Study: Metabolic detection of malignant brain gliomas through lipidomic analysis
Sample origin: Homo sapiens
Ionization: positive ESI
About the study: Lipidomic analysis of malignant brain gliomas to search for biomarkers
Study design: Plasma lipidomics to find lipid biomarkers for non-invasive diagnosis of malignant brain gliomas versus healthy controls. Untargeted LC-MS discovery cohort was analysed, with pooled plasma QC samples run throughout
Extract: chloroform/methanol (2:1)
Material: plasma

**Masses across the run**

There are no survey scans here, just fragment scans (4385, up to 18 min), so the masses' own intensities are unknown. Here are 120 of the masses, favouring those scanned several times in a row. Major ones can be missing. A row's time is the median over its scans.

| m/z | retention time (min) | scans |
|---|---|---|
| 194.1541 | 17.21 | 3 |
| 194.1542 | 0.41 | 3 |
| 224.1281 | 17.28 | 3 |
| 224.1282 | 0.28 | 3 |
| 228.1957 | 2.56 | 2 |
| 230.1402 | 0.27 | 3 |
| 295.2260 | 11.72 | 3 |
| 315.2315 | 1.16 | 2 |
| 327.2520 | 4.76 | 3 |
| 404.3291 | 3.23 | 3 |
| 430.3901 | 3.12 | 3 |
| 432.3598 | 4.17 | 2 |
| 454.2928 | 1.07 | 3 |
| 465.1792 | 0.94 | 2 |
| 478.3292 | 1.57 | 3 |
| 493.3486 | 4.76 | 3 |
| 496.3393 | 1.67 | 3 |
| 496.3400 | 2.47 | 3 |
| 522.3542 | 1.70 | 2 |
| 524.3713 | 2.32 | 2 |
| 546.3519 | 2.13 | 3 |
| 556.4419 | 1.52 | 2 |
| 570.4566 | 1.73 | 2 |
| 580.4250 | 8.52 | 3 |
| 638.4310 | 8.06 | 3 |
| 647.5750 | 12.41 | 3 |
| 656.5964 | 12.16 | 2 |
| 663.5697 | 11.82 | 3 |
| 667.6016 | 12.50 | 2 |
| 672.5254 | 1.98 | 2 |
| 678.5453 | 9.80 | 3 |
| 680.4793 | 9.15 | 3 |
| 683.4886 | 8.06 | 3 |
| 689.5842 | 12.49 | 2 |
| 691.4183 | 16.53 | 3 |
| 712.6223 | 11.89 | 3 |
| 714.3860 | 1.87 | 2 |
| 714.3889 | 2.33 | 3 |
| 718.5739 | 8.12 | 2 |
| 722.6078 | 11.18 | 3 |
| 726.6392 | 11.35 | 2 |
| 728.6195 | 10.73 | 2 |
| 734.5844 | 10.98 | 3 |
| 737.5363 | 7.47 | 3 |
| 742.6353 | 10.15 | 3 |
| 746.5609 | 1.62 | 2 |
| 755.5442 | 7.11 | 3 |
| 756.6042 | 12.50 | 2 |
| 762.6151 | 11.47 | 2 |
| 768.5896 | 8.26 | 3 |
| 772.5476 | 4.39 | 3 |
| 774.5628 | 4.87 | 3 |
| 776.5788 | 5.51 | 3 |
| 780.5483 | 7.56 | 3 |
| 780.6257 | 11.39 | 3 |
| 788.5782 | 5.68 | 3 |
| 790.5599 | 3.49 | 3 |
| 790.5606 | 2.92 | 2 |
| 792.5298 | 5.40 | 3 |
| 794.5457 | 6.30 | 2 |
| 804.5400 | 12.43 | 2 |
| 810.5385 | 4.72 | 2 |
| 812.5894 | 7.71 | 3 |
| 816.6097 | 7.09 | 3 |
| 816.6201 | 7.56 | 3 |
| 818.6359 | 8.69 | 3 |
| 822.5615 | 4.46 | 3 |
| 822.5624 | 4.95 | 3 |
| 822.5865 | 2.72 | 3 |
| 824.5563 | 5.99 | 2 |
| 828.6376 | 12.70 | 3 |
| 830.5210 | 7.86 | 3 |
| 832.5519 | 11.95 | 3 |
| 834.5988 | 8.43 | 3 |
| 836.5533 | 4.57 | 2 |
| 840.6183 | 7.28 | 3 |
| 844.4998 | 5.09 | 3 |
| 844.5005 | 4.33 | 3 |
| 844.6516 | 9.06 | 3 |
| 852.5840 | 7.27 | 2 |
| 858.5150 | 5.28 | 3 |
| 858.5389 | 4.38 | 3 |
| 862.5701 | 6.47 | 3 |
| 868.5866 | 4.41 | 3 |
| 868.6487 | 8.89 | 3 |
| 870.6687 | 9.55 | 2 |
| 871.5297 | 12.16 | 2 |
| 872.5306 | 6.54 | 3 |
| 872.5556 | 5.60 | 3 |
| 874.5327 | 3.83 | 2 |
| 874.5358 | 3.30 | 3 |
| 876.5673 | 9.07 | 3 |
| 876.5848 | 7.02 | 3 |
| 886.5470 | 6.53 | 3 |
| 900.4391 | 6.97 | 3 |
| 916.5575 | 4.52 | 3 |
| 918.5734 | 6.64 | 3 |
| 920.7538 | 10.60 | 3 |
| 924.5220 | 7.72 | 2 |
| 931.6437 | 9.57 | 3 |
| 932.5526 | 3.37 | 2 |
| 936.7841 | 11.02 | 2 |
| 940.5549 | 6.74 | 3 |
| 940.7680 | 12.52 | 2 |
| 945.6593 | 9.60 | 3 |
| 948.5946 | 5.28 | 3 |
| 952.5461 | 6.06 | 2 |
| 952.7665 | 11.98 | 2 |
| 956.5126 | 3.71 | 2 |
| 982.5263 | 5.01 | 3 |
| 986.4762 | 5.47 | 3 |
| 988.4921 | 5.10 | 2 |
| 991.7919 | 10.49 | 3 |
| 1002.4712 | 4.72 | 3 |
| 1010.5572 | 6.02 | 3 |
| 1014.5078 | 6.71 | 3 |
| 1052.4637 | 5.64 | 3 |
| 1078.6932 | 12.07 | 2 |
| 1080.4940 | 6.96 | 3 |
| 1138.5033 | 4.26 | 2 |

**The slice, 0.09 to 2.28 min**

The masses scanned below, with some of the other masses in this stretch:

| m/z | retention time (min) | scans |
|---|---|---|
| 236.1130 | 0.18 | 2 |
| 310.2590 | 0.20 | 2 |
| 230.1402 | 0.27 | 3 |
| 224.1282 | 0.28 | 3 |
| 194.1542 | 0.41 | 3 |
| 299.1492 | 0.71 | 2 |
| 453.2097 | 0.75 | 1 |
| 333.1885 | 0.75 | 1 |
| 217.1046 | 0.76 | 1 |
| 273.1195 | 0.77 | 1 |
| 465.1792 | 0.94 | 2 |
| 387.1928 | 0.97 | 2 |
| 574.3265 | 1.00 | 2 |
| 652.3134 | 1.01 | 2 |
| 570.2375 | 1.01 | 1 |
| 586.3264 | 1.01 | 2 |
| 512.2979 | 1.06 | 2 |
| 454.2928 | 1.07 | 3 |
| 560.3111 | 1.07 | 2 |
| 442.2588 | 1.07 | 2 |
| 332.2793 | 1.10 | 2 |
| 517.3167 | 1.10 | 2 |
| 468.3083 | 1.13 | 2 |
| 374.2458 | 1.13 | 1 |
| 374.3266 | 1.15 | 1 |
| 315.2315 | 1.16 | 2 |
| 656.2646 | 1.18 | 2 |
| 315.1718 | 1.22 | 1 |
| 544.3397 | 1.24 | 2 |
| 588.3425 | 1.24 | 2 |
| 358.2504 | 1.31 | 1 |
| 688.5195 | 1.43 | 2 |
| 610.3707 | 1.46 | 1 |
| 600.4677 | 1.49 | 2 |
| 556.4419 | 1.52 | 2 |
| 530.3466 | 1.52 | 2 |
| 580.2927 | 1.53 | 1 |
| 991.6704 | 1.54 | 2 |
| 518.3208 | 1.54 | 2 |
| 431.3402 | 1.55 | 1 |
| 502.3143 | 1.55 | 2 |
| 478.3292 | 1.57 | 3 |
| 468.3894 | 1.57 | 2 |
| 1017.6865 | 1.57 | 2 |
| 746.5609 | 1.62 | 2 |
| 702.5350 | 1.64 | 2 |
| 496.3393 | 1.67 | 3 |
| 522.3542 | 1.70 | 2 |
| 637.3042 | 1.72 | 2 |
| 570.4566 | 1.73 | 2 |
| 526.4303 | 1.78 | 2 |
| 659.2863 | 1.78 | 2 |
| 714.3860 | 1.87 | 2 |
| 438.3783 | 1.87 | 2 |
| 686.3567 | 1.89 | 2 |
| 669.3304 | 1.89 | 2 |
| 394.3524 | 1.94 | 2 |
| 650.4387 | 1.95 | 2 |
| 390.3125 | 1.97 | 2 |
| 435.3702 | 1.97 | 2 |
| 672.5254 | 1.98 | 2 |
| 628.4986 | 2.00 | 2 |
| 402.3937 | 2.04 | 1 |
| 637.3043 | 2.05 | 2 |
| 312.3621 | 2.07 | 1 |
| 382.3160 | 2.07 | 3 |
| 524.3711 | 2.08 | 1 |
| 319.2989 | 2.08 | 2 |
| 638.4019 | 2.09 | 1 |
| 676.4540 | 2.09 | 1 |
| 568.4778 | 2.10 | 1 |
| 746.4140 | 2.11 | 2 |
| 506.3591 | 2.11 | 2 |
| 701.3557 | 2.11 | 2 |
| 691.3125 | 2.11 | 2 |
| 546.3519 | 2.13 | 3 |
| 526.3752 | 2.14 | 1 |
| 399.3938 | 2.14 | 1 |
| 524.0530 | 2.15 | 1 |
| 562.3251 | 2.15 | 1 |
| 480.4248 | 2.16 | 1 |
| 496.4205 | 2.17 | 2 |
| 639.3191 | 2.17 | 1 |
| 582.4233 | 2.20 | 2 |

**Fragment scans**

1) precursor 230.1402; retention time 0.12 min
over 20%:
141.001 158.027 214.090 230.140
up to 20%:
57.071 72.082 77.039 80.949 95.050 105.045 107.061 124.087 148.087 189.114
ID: Best ion formula, uncertain: C12H16N5+. This spectrum alone may not be enough to confirm it. Much of the strong signal is not assigned to this ion.

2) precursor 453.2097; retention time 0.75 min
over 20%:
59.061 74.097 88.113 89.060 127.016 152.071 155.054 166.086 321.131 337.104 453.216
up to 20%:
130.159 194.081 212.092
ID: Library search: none. No formula scored well. Small ions: 130.159 C8H20N+, 89.060 C4H9O2+, 88.113 C5H14N+, 74.097 C4H12N+, 59.061 C2H7N2+. Commonly read as 89.060 (polyethylene glycol unit), though other structures fit.

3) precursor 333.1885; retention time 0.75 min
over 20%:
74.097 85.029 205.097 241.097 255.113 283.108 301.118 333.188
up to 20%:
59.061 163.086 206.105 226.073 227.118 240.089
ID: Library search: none. No formula scored well. Small ions: 85.029 C4H5O2+, 74.097 C4H12N+, 59.061 C2H7N2+.

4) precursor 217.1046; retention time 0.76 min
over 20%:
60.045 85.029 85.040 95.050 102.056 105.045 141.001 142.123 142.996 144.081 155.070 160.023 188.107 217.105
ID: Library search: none. No formula scored well. Small ions: 85.040 C3H5N2O+.

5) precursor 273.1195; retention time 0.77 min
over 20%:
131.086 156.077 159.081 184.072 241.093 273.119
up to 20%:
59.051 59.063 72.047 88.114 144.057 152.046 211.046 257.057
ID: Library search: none. No formula scored well. Mass differences fit CH4O to 241.093. Small ions: 131.086 C10H11+.

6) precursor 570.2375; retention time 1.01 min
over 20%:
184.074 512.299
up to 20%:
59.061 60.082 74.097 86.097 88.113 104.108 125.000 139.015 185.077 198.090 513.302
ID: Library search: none. No formula scored well. Small ions: 104.108 C5H14NO+, 86.097 C5H12N+, 74.097 C4H12N+, 59.061 C2H7N2+. Commonly read as 104.108 (choline), though other structures fit.

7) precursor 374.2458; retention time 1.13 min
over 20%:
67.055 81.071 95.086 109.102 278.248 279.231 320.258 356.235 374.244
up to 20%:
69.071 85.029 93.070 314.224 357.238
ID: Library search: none. Formula candidates: C19H37NO4P+, score 0.51; C21H32N3O3+, score 0.11; C20H37ClNO3+, score 0.10. Top candidate: [M+H]+ of C19H36NO4P. Under C19H37NO4P+: peaks explained: 356.235 C19H35NO3P+, 278.248 C18H32NO+, 109.102 C8H13+, 95.086 C7H11+, 93.070 C7H9+, 81.071 C6H9+, 69.071 C5H9+, 67.055 C5H7+. Mass differences fit H2O to 356.235.

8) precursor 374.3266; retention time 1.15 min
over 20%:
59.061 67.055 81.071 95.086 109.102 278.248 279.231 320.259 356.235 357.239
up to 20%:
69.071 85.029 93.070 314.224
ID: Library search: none. No formula scored well. Small ions: 109.102 C8H13+, 95.086 C7H11+, 93.070 C7H9+, 85.029 C4H5O2+, 81.071 C6H9+, 69.071 C5H9+, 67.055 C5H7+, 59.061 C2H7N2+.

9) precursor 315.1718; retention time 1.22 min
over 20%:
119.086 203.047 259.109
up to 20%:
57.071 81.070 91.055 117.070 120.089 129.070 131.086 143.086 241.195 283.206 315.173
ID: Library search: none. Formula candidates: C18H23N2O3+, score 0.09. Mass differences fit C4H8 to 259.109. Small ions: 131.086 C10H11+, 129.070 C10H9+, 119.086 C9H11+, 117.070 C9H9+, 91.055 C7H7+, 81.070 C6H9+, 57.071 C4H9+.

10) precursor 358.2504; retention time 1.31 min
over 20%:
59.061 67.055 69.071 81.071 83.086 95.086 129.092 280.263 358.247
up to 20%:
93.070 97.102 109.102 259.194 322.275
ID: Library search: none. No formula scored well. Mass differences fit HCl to 322.275. Small ions: 109.102 C8H13+, 97.102 C7H13+, 95.086 C7H11+, 93.070 C7H9+, 83.086 C6H11+, 81.071 C6H9+, 69.071 C5H9+, 67.055 C5H7+, 59.061 C2H7N2+.

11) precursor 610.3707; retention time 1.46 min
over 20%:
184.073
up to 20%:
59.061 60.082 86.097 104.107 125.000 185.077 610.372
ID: A weak lead: PC 21:1;O2, C29H56NO10P, [M+H]+. Estimated probability 0.97.
Peak formulas, by exact mass: 60.082: C3H10N+; 86.097: C5H12N+; 125.000: C2H6O4P+; 610.372: precursor

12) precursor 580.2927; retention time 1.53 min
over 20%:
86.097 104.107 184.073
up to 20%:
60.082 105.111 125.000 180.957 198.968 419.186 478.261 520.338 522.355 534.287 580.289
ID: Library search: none. Formula candidates: C28H47NNaO8S+, score 0.16. Small ions: 104.107 C5H14NO+, 86.097 C5H12N+, 60.082 C3H10N+. Commonly read as 104.107 (choline), though other structures fit.

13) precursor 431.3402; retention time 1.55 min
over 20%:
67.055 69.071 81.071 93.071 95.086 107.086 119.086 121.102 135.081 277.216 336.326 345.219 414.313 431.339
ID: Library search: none. Formula candidates: C25H43N4O2+, score 0.42. Small ions: 121.102 C9H13+, 119.086 C9H11+, 107.086 C8H11+, 95.086 C7H11+, 93.071 C7H9+, 81.071 C6H9+, 69.071 C5H9+, 67.055 C5H7+.

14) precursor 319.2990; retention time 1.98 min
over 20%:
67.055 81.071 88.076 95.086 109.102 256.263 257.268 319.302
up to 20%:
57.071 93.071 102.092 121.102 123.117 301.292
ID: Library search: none. No formula scored well. Mass differences fit H2O to 301.292. Small ions: 123.117 C9H15+, 121.102 C9H13+, 109.102 C8H13+, 95.086 C7H11+, 93.071 C7H9+, 88.076 C4H10NO+, 81.071 C6H9+, 67.055 C5H7+, 57.071 C4H9+.

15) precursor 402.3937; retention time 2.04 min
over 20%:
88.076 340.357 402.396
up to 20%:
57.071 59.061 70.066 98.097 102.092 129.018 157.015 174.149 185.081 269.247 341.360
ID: Ion C24H52NO3+, likely [M+H]+ of C24H51NO3; structure open. This scan alone may not settle the call. Estimated probability 0.73.
Structure candidates for C24H51NO3 [M+H]+, most likely first: 50% 2-[2-(2-hydroxyethoxy)ethyl-octadecylamino]ethanol, CCCCCCCCCCCCCCCCCCN(CCO)CCOCCO; 50% something else
Peak formulas, by exact mass: 57.071: C4H9+; 70.066: C4H8N+; 88.076: C4H10NO+; 98.097: C6H12N+; 102.092: C5H12NO+; 174.149: C9H20NO2+; 340.357: C22H46NO+ (loss of C2H6O2); 402.396: precursor

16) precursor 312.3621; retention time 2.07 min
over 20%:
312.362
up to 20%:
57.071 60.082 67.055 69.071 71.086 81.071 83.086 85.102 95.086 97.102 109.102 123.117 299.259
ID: Composition C21H46N+; not identified further. This scan alone may not settle the call. Estimated probability 0.97.
Structure candidates for C21H46N [M]+, most likely first: 30% trimethyl(octadecyl)azanium, CCCCCCCCCCCCCCCCCC[N+](C)(C)C; 70% something else
Peak formulas, by exact mass: 57.071: C4H9+; 60.082: C3H10N+; 69.071: C5H9+; 71.086: C5H11+; 83.086: C6H11+; 85.102: C6H13+; 97.102: C7H13+; 312.362: precursor

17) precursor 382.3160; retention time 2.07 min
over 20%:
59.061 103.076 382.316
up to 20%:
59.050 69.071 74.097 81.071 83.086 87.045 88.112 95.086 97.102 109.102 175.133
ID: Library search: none. Formula candidates: C20H40N5O2+, score 0.10. Small ions: 109.102 C8H13+, 97.102 C7H13+, 95.086 C7H11+, 88.112 C5H14N+, 87.045 C4H7O2+, 83.086 C6H11+, 81.071 C6H9+, 74.097 C4H12N+, 69.071 C5H9+, 59.061 C2H7N2+, 59.050 C3H7O+.

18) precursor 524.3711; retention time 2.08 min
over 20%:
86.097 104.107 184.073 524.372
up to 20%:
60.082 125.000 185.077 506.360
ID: Lipid: LPC 18:0 (C26H54NO7P, [M+H]+).
Peak formulas, by exact mass: 60.082: C3H10N+; 86.097: C5H12N+; 104.107: C5H14NO+; 125.000: C2H6O4P+; 506.360: C26H53NO6P+ (loss of H2O); 524.372: precursor

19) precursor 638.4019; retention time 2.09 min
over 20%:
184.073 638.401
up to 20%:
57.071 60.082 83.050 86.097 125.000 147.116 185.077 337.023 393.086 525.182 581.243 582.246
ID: A weak lead: PC 23:1;O2, C31H60NO10P, [M+H]+. Estimated probability 0.62.
Peak formulas, by exact mass: 60.082: C3H10N+; 86.097: C5H12N+; 125.000: C2H6O4P+; 638.401: precursor

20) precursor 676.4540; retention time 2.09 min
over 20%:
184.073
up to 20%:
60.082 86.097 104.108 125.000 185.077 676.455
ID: Best ion formula, uncertain: C35H67NO9P+.
Peak formulas, by exact mass: 86.097: C5H12N+; 125.000: C2H6O4P+; 676.455: precursor

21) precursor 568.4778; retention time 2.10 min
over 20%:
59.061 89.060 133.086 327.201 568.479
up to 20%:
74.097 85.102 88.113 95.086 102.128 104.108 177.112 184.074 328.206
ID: Best ion formula, uncertain: C30H66NO8+. This scan alone may not settle the call. Estimated probability 0.73.
Structure candidates for C30H62O8 [M+NH4]+, most likely first: 27% CCCCCCCCCCCCCCCCOCCOCCOCCOCCOCCOCCOCCO; 73% something else
Peak formulas, by exact mass: 327.201: C14H31O8+; 568.479: precursor

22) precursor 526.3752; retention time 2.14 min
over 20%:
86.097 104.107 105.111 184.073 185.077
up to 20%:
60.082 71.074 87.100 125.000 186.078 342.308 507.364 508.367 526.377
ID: Best ion formula, uncertain: C26H55NO7P+. The selected precursor is its M+2 isotope peak. Estimated probability 0.66.

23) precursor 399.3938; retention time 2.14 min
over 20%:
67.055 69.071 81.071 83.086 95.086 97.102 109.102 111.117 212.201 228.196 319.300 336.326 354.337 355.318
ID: Best ion formula, uncertain: C24H51N2O2+. This ion alone may not settle the call. Estimated probability 0.79.
Peak formulas, by exact mass: 67.055: C5H7+; 69.071: C5H9+; 81.071: C6H9+; 83.086: C6H11+; 95.086: C7H11+; 97.102: C7H13+; 109.102: C8H13+; 111.117: C8H15+; 212.201: C13H26NO+; 228.196: C13H26NO2+; 336.326: C22H42NO+; 354.337: C22H44NO2+ (loss of C2H7N)

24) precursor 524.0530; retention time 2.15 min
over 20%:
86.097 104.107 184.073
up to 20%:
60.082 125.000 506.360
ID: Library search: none. No formula scored well. Small ions: 104.107 C5H14NO+, 86.097 C5H12N+, 60.082 C3H10N+. Commonly read as 104.107 (choline), though other structures fit.

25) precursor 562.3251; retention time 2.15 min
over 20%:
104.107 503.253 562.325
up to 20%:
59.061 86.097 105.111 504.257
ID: Appears at about the same time as scan 18, and together they fit one molecule, C26H54NO7P, as [M+H]+ there and [M+K]+ here. A weak lead: LPC 18:0, C26H54NO7P, [M+K]+. Estimated probability 0.56.
Peak formulas, by exact mass: 86.097: C5H12N+; 104.107: C5H14NO+; 503.253: C23H45KO7P+ (loss of C3H9N); 562.325: precursor

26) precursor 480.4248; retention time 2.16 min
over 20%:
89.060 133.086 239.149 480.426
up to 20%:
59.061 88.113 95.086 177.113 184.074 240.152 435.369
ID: Tentatively 2-[2-[2-[2-(2-hexadecoxyethoxy)ethoxy]ethoxy]ethoxy]ethanol, CCCCCCCCCCCCCCCCOCCOCCOCCOCCOCCO or a related isomer (C26H54O6, [M+NH4]+). Estimated probability 0.64.
Peak formulas, by exact mass: 239.149: C10H23O6+; 435.369: C24H51O6+ (loss of C2H7N); 480.426: precursor

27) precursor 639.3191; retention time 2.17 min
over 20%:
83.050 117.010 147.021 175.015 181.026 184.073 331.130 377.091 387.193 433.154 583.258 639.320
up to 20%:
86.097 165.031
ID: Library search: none. No formula scored well. Mass differences fit C4H8 to 583.258. Small ions: 86.097 C5H12N+.

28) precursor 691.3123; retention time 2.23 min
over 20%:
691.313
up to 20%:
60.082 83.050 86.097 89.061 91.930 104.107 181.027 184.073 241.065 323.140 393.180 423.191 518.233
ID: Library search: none. No formula scored well. Small ions: 104.107 C5H14NO+, 89.061 C4H9O2+, 86.097 C5H12N+, 60.082 C3H10N+.

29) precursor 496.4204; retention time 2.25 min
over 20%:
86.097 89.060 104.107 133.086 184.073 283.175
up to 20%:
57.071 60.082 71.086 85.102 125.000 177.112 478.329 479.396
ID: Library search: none. No formula scored well. Small ions: 104.107 C5H14NO+, 89.060 C4H9O2+, 86.097 C5H12N+, 85.102 C6H13+, 71.086 C5H11+, 60.082 C3H10N+, 57.071 C4H9+. Commonly read as 104.107 (choline), 89.060 (polyethylene glycol unit), though other structures fit.

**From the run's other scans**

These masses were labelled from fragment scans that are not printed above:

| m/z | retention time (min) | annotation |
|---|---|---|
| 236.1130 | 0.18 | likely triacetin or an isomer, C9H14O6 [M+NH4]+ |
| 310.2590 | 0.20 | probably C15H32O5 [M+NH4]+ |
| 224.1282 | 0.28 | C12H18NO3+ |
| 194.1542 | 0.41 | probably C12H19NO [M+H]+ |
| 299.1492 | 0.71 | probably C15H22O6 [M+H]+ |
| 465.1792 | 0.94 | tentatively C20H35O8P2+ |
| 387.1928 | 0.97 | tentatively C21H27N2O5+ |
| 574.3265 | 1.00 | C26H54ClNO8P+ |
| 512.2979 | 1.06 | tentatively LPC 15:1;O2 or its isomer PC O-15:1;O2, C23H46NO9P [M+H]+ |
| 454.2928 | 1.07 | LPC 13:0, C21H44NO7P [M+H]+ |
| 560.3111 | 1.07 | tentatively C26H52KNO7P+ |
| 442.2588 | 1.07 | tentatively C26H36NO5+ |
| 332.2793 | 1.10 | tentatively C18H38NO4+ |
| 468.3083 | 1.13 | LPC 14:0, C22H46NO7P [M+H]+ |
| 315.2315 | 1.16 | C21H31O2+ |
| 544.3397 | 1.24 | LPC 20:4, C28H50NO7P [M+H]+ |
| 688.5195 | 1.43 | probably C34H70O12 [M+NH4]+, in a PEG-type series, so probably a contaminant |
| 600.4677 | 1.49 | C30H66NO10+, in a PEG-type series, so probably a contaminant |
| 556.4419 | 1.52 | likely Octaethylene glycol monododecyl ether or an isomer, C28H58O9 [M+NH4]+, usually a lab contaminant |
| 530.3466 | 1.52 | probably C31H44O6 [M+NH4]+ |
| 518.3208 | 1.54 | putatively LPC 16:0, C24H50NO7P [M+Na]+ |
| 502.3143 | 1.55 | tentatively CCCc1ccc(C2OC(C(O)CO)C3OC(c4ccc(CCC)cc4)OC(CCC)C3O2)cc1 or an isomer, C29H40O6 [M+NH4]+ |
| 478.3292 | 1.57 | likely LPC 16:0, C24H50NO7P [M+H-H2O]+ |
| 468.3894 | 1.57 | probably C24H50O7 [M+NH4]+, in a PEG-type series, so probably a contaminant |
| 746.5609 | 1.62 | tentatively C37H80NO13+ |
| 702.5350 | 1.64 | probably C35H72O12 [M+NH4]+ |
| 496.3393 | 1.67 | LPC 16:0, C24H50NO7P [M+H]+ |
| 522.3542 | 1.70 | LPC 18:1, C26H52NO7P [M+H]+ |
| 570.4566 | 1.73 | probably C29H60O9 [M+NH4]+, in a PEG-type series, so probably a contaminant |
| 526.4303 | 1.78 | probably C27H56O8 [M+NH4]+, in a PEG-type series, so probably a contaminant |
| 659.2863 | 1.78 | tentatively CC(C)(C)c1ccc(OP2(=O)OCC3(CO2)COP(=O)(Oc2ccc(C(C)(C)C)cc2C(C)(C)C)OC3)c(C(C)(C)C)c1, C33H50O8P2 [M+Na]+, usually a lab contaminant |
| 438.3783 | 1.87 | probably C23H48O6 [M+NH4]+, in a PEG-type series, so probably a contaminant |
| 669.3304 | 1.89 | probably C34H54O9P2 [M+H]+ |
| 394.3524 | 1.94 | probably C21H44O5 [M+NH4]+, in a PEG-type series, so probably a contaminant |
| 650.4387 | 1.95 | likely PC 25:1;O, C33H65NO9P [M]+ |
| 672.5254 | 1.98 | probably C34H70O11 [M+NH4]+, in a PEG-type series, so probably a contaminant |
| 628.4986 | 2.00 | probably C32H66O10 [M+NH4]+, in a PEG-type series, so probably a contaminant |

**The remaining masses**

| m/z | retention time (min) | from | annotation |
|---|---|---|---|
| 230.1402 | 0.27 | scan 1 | tentatively C12H16N5+ (the spectrum may be mixed) |
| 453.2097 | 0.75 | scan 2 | unlabelled |
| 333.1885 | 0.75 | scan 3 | unlabelled |
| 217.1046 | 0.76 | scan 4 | unlabelled |
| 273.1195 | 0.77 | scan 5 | unlabelled |
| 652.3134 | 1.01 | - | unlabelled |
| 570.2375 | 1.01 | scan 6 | unlabelled |
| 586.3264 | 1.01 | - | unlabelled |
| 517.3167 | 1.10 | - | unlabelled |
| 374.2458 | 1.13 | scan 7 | unlabelled |
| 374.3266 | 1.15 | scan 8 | unlabelled |
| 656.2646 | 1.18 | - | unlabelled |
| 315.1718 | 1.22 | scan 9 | unlabelled |
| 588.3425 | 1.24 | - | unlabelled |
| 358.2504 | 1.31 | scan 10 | unlabelled |
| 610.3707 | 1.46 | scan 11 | tentatively PC 21:1;O2, C29H56NO10P [M+H]+ |
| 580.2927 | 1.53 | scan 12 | unlabelled |
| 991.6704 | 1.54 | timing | probably [2M+H]+ of the molecule that gives 518.3208 (putatively LPC 16:0) |
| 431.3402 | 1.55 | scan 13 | unlabelled |
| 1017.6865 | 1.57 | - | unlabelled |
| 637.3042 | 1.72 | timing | probably [M+H]+ of the molecule that gives 659.2863 (C33H50O8P2), usually a lab contaminant |
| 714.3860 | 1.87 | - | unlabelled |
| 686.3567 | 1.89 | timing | probably [M+NH4]+ of the molecule that gives 669.3304 (C34H54O9P2) |
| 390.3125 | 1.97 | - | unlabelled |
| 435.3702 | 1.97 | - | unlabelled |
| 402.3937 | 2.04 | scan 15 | probably C24H51NO3 [M+H]+ |
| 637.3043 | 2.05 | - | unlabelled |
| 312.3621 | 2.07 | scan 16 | probably C21H46N+ |
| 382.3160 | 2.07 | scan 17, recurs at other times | unlabelled (perhaps background, or a peak's tail) |
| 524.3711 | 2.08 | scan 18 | LPC 18:0, C26H54NO7P [M+H]+ |
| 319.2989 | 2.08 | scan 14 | unlabelled |
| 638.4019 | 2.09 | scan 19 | tentatively PC 23:1;O2, C31H60NO10P [M+H]+ |
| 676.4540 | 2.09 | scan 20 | tentatively C35H67NO9P+ |
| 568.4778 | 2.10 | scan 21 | tentatively C30H66NO8+ |
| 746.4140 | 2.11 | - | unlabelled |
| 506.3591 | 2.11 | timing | probably [M+H-H2O]+ of the molecule that gives 524.3711 (LPC 18:0) |
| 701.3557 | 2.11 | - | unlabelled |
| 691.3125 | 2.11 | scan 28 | unlabelled |
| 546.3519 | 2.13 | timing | probably [M+Na]+ of the molecule that gives 524.3711 (LPC 18:0) |
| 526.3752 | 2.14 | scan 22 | perhaps an isotope peak of C26H55NO7P+ |
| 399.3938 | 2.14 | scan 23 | tentatively C24H51N2O2+ |
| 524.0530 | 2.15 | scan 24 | unlabelled |
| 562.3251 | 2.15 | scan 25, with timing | probably [M+K]+ of the molecule that gives 524.3711 (LPC 18:0) |
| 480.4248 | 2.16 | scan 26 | tentatively 2-[2-[2-[2-(2-hexadecoxyethoxy)ethoxy]ethoxy]ethoxy]ethanol or an isomer, C26H54O6 [M+NH4]+, usually a lab contaminant |
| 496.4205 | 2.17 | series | probably a PEG-type polymer or detergent, in a series 44.026 Da apart in neutral mass |
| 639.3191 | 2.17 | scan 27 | unlabelled |
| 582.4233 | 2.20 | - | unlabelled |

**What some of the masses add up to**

- At 1.54 min, 2 masses probably come from one molecule, putatively LPC 16:0 (C24H50NO7P): 518.3208 [M+Na]+ and 991.6704 [2M+H]+.
- At 1.78 min, 2 masses probably come from one molecule, tentatively CC(C)(C)c1ccc(OP2(=O)OCC3(CO2)COP(=O)(Oc2ccc(C(C)(C)C)cc2C(C)(C)C)OC3)c(C(C)(C)C)c1 (C33H50O8P2), usually a lab contaminant: 659.2863 [M+Na]+ and 637.3042 [M+H]+.
- At 1.89 min, 2 masses probably come from one molecule, C34H54O9P2: 669.3304 [M+H]+ and 686.3567 [M+NH4]+.
- At 2.08 min, 4 masses probably come from one molecule, LPC 18:0 (C26H54NO7P): 524.3711 [M+H]+, 546.3519 [M+Na]+, 562.3251 [M+K]+ and 506.3591 [M+H-H2O]+.